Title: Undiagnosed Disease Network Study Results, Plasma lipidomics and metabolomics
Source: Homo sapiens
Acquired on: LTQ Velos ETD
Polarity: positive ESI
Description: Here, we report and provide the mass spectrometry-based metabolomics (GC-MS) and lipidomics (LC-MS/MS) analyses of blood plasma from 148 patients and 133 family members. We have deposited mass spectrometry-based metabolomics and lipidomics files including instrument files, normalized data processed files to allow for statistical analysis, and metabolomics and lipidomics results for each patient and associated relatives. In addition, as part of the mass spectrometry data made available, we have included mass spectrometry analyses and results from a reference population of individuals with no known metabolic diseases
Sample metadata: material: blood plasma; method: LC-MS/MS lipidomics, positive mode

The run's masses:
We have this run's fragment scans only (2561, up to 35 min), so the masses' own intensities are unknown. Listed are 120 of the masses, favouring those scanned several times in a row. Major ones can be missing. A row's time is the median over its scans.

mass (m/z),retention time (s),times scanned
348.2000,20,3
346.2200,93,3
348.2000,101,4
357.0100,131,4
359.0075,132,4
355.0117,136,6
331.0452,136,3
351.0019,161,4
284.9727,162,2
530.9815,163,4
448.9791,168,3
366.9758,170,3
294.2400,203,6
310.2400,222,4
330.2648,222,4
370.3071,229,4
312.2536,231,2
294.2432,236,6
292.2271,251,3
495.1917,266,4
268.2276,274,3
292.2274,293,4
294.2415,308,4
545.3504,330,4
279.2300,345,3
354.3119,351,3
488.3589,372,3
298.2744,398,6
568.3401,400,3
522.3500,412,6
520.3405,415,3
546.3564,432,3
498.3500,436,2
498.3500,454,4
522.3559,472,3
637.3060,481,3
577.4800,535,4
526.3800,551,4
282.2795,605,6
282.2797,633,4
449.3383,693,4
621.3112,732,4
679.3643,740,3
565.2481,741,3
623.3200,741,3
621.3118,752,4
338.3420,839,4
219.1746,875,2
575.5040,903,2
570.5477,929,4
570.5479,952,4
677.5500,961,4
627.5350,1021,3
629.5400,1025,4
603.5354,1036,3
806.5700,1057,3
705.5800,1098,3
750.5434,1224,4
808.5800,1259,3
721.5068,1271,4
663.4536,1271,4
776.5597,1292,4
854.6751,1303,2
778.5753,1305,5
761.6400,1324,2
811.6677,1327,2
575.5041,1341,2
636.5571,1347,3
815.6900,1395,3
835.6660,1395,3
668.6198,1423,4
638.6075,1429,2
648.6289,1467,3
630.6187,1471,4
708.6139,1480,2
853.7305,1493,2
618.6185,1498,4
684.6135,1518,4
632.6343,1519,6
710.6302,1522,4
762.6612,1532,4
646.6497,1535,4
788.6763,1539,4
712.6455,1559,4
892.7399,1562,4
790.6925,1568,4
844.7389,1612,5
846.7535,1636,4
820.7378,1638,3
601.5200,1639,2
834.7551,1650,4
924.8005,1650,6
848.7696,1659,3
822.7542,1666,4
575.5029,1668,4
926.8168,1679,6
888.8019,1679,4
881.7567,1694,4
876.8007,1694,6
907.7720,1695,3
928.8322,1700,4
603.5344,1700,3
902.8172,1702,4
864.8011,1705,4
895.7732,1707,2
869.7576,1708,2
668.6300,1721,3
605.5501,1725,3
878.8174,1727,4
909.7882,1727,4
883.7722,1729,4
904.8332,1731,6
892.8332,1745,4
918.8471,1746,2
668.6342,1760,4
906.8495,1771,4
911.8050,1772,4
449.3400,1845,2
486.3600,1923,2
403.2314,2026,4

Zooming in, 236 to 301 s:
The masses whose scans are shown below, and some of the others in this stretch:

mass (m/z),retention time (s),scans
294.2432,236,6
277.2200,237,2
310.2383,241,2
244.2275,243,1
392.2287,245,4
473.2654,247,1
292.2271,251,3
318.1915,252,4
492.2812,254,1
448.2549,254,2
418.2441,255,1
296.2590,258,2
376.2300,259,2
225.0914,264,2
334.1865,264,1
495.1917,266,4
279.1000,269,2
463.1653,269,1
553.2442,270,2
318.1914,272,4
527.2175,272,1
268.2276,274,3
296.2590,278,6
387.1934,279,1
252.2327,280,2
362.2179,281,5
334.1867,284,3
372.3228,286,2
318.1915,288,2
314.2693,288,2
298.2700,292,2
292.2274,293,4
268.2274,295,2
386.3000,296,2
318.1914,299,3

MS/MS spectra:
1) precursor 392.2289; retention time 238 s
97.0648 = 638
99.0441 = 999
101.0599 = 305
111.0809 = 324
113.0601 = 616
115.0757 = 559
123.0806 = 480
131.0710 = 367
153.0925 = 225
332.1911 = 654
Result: Ion formula probably C18H34NO8+.

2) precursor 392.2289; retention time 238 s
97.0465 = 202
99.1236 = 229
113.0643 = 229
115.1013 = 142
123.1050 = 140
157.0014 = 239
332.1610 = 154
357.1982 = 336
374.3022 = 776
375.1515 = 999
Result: Ion formula probably C18H34NO8+. This scan alone may not settle the call. Much of the strong signal is not assigned to this ion.

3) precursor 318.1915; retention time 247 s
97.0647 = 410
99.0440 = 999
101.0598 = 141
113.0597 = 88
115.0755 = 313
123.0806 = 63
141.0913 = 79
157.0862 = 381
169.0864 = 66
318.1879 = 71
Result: C15H28NO6+; most likely C15H24O6 as [M+NH4]+. No structure assigned.
Structure candidates for C15H24O6 [M+NH4]+, most likely first: 0.11 CC=COC1C(C2COC(C)(C)O2)OC2OC(C)(C)OC21 | 0.89 other

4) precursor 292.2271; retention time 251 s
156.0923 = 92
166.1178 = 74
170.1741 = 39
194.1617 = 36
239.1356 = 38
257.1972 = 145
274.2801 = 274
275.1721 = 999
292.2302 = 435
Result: Ion formula probably C18H30NO2+. Much of the strong signal is not assigned to this ion.

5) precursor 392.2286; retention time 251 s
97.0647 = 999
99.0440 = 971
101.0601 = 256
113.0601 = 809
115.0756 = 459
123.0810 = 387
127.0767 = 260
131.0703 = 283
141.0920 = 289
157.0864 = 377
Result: Ion formula probably C18H34NO8+.

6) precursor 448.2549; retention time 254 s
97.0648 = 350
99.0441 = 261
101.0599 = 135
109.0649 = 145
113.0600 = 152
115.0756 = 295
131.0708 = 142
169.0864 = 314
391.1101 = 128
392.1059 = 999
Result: Low-mass fragments fit 169.0864 C9H13O3+, 115.0756 C6H11O2+, 113.0600 C6H9O2+, 99.0441 C5H7O2+, 97.0648 C6H9O+. No formula scored well. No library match.

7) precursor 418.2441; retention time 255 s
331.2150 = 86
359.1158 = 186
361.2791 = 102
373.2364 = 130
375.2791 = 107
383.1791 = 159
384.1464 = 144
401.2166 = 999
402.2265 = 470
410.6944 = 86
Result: Candidate ion formulas, none certain: C20H36NO8+, score 0.26. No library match.

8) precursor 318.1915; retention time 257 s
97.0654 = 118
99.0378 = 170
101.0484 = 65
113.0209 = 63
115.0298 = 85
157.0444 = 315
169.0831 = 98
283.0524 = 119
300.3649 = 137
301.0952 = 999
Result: Ion formula C15H28NO6+; adduct and structure open. This scan alone may not settle the call. Much of the strong signal is not assigned to this ion.

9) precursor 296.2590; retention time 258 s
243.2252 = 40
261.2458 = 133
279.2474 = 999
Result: Ion formula C18H34NO2+; adduct and structure open. This scan alone may not settle the call. Much of the strong signal is not assigned to this ion.

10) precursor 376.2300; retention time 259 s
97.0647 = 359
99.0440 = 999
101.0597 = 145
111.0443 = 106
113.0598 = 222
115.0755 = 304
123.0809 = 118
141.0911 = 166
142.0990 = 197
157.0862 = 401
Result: Low-mass fragments fit 157.0862 C8H13O3+, 115.0755 C6H11O2+, 113.0598 C6H9O2+, 99.0440 C5H7O2+, 97.0647 C6H9O+. Candidate ion formulas, none certain: C16H35NNaO7+, score 0.81. If right, neutral C16H35NO7, [M+Na]+. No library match.

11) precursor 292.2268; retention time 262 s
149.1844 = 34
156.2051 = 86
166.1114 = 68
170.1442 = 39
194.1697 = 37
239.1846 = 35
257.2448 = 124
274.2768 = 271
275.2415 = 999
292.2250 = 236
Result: Ion formula probably C18H30NO2+. This scan alone may not settle the call. Much of the strong signal is not assigned to this ion.

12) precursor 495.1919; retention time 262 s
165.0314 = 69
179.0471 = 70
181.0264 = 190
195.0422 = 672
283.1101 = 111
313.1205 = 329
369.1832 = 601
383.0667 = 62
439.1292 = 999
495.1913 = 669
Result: Mass differences fit C4H8 to 439.1292. Candidate ion formulas, none certain: C21H37O9P2+, score 0.43. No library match.

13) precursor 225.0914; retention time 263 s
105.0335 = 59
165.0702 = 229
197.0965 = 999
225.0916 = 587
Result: Mass differences fit CO to 197.0965, C2H4O2 to 165.0702. Tentatively methyl 2-hydroxy-2,2-diphenylacetate, COC(=O)C(O)(c1ccccc1)c1ccccc1 (C15H14O3, [M+H-H2O]+).
Structure candidates for C15H14O3 [M+H-H2O]+, most likely first: 0.69 methyl 2-hydroxy-2,2-diphenylacetate, COC(=O)C(O)(c1ccccc1)c1ccccc1 | 0.31 other

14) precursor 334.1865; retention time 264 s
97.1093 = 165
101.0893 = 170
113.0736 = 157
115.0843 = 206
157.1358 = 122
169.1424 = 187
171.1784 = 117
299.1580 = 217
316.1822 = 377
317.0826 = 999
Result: Ion formula C15H28NO7+; adduct and structure open. This scan alone may not settle the call.

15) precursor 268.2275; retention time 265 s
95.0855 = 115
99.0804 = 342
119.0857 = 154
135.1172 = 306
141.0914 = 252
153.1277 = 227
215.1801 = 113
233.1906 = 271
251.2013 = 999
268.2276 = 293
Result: Ion formula C16H30NO2+; adduct and structure open.

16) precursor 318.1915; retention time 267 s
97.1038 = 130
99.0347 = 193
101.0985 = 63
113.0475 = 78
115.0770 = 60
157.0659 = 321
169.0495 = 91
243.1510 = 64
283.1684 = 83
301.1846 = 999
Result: Ion formula C15H28NO6+; adduct and structure open. This scan alone may not settle the call. Much of the strong signal is not assigned to this ion.

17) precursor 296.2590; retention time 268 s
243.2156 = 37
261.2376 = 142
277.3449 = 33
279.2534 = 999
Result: Ion formula C18H34NO2+; adduct and structure open. This scan alone may not settle the call.

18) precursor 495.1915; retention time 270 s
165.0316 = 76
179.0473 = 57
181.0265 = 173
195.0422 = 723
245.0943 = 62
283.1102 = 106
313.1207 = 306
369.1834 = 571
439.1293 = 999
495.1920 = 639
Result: Mass differences fit C4H8 to 439.1293. Candidate ion formulas, none certain: C21H37O9P2+, score 0.70. If right, neutral C21H36O9P2, [M+H]+. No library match.

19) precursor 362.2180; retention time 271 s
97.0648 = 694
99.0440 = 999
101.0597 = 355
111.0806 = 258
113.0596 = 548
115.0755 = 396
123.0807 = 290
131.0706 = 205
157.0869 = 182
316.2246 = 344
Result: C17H32NO7+; most likely C17H28O7 as [M+NH4]+. No structure assigned.

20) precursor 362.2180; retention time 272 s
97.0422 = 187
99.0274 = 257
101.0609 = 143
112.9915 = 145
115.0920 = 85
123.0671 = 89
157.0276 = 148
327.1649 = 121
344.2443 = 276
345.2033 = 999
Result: Ion formula C17H32NO7+; adduct and structure open. This scan alone may not settle the call.

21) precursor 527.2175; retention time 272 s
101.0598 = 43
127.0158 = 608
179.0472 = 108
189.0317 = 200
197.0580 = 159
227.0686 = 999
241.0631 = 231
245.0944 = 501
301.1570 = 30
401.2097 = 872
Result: C22H41O10P2+; most likely C22H40O10P2 as [M+H]+. No structure assigned.
Structure candidates for C22H40O10P2 [M+H]+, most likely first: 0.14 COP(=O)(OC)OCC(CO)(CO)COP(=O)(OC)Oc1ccc(C(C)(C)C)cc1C(C)(C)C (in silico) | 0.86 other

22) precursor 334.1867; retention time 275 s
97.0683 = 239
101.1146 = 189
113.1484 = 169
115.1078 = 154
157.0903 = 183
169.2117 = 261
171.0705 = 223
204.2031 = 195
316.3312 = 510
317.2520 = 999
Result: Ion formula C15H28NO7+; adduct and structure open. This scan alone may not settle the call.

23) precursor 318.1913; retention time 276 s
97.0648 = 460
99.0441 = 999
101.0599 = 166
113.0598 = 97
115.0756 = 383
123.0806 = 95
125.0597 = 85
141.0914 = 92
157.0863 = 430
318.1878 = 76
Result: C15H28NO6+; most likely C15H24O6 as [M+NH4]+. No structure assigned.
Structure candidates for C15H24O6 [M+NH4]+, most likely first: 0.11 CC=COC1C(C2COC(C)(C)O2)OC2OC(C)(C)OC21 | 0.89 other

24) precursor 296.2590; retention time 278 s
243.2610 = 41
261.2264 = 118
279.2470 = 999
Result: Ion formula C18H34NO2+; adduct and structure open. This scan alone may not settle the call. Much of the strong signal is not assigned to this ion.

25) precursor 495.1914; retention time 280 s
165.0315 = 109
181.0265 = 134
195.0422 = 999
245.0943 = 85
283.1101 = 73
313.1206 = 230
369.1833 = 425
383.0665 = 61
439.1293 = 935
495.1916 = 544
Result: Mass differences fit C4H8 to 439.1293. Candidate ion formulas, none certain: C21H37O9P2+, score 0.86. If right, neutral C21H36O9P2, [M+H]+. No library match.

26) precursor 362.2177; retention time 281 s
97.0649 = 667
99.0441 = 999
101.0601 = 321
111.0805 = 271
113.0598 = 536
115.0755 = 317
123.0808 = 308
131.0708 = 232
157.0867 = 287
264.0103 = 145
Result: C17H32NO7+; most likely C17H28O7 as [M+NH4]+. No structure assigned.

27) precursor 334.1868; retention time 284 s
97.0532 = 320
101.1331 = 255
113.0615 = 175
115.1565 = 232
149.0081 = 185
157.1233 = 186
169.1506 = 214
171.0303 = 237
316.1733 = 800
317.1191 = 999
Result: Ion formula C15H28NO7+; adduct and structure open. This scan alone may not settle the call.

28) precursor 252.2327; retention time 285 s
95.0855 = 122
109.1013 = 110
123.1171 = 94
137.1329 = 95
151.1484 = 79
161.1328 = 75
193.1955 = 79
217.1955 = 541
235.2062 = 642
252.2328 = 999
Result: Ion formula C16H30NO+; adduct and structure open. Likely class: Fatty Acyls.

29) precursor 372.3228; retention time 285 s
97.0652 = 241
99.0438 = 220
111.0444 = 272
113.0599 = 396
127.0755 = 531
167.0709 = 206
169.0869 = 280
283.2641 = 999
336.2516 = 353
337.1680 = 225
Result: Low-mass fragments fit 167.0709 C9H11O3+, 127.0755 C7H11O2+, 113.0599 C6H9O2+, 111.0444 C6H7O2+, 97.0652 C6H9O+. Candidate ion formulas, none certain: C20H42N3O3+, score 0.10. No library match.

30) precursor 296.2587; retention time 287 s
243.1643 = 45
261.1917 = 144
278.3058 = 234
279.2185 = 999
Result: Ion formula C18H34NO2+; adduct and structure open. This scan alone may not settle the call.

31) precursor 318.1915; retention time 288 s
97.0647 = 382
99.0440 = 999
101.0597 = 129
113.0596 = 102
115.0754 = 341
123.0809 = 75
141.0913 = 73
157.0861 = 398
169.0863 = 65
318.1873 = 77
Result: C15H28NO6+; most likely C15H24O6 as [M+NH4]+. No structure assigned.

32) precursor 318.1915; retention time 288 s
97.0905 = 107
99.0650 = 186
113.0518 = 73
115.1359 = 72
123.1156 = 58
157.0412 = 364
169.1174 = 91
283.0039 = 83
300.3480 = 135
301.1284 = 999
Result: Ion formula C15H28NO6+; adduct and structure open. This scan alone may not settle the call. Much of the strong signal is not assigned to this ion.

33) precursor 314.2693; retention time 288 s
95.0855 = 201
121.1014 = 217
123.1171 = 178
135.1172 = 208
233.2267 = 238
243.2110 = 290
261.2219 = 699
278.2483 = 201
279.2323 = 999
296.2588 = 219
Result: Ion formula C18H36NO3+; adduct and structure open.

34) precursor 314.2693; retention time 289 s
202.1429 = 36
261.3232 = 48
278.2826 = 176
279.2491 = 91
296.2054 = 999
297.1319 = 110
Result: Ion formula probably C18H36NO3+. Much of the strong signal is not assigned to this ion.

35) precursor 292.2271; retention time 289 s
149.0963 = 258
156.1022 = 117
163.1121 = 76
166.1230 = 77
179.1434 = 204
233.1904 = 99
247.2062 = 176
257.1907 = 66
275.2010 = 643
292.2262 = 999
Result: Ion formula C18H30NO2+; adduct and structure open.

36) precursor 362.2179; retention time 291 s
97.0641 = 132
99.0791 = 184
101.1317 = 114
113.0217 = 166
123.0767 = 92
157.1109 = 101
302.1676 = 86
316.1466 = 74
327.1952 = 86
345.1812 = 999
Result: Ion formula C17H32NO7+; adduct and structure open. This scan alone may not settle the call.

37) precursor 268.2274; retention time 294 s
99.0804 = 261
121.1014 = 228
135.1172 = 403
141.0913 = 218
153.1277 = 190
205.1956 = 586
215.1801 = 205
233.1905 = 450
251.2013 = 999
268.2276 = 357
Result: Ion formula C16H30NO2+; adduct and structure open.

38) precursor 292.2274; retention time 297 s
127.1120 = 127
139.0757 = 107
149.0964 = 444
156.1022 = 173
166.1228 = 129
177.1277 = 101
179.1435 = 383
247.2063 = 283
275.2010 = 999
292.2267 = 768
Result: Ion formula C18H30NO2+; adduct and structure open.

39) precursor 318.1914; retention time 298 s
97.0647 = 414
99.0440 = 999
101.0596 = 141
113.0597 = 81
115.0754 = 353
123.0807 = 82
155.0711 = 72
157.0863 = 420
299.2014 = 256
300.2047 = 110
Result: C15H28NO6+; most likely C15H24O6 as [M+NH4]+. No structure assigned.

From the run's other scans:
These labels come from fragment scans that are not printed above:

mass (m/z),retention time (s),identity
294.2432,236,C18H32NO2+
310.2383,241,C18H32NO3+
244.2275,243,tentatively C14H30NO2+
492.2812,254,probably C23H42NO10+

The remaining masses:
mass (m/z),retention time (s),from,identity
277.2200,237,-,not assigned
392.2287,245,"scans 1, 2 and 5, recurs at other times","tentatively C18H34NO8+ (perhaps background, or a peak's tail)"
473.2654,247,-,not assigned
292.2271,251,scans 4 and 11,tentatively C18H30NO2+ (the spectrum may be mixed)
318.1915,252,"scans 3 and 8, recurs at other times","probably C15H24O6 [M+NH4]+ (perhaps background, or a peak's tail)"
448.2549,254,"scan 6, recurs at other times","not assigned (perhaps background, or a peak's tail)"
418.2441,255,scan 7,not assigned
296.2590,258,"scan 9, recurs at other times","probably C18H34NO2+ (the spectrum may be mixed) (perhaps background, or a peak's tail)"
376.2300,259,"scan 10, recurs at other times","not assigned (perhaps background, or a peak's tail)"
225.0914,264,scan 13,"tentatively methyl 2-hydroxy-2,2-diphenylacetate, C15H14O3 [M+H-H2O]+"
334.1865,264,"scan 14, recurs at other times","probably C15H28NO7+ (perhaps background, or a peak's tail)"
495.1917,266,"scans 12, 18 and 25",not assigned
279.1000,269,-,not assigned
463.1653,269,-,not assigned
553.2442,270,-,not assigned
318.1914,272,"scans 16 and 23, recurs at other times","probably C15H24O6 [M+NH4]+ (perhaps background, or a peak's tail)"
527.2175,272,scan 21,probably C22H40O10P2 [M+H]+
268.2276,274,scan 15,C16H30NO2+
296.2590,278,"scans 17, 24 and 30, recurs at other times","probably C18H34NO2+ (perhaps background, or a peak's tail)"
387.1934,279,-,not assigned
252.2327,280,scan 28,C16H30NO+
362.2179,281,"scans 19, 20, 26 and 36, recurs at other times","probably C17H28O7 [M+NH4]+ (perhaps background, or a peak's tail)"
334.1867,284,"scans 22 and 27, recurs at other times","probably C15H28NO7+ (perhaps background, or a peak's tail)"
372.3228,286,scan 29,not assigned
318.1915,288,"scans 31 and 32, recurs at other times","probably C15H24O6 [M+NH4]+ (perhaps background, or a peak's tail)"
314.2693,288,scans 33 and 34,C18H36NO3+
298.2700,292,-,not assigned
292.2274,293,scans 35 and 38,C18H30NO2+
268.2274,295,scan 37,C16H30NO2+
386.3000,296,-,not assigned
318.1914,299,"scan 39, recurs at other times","probably C15H24O6 [M+NH4]+ (perhaps background, or a peak's tail)"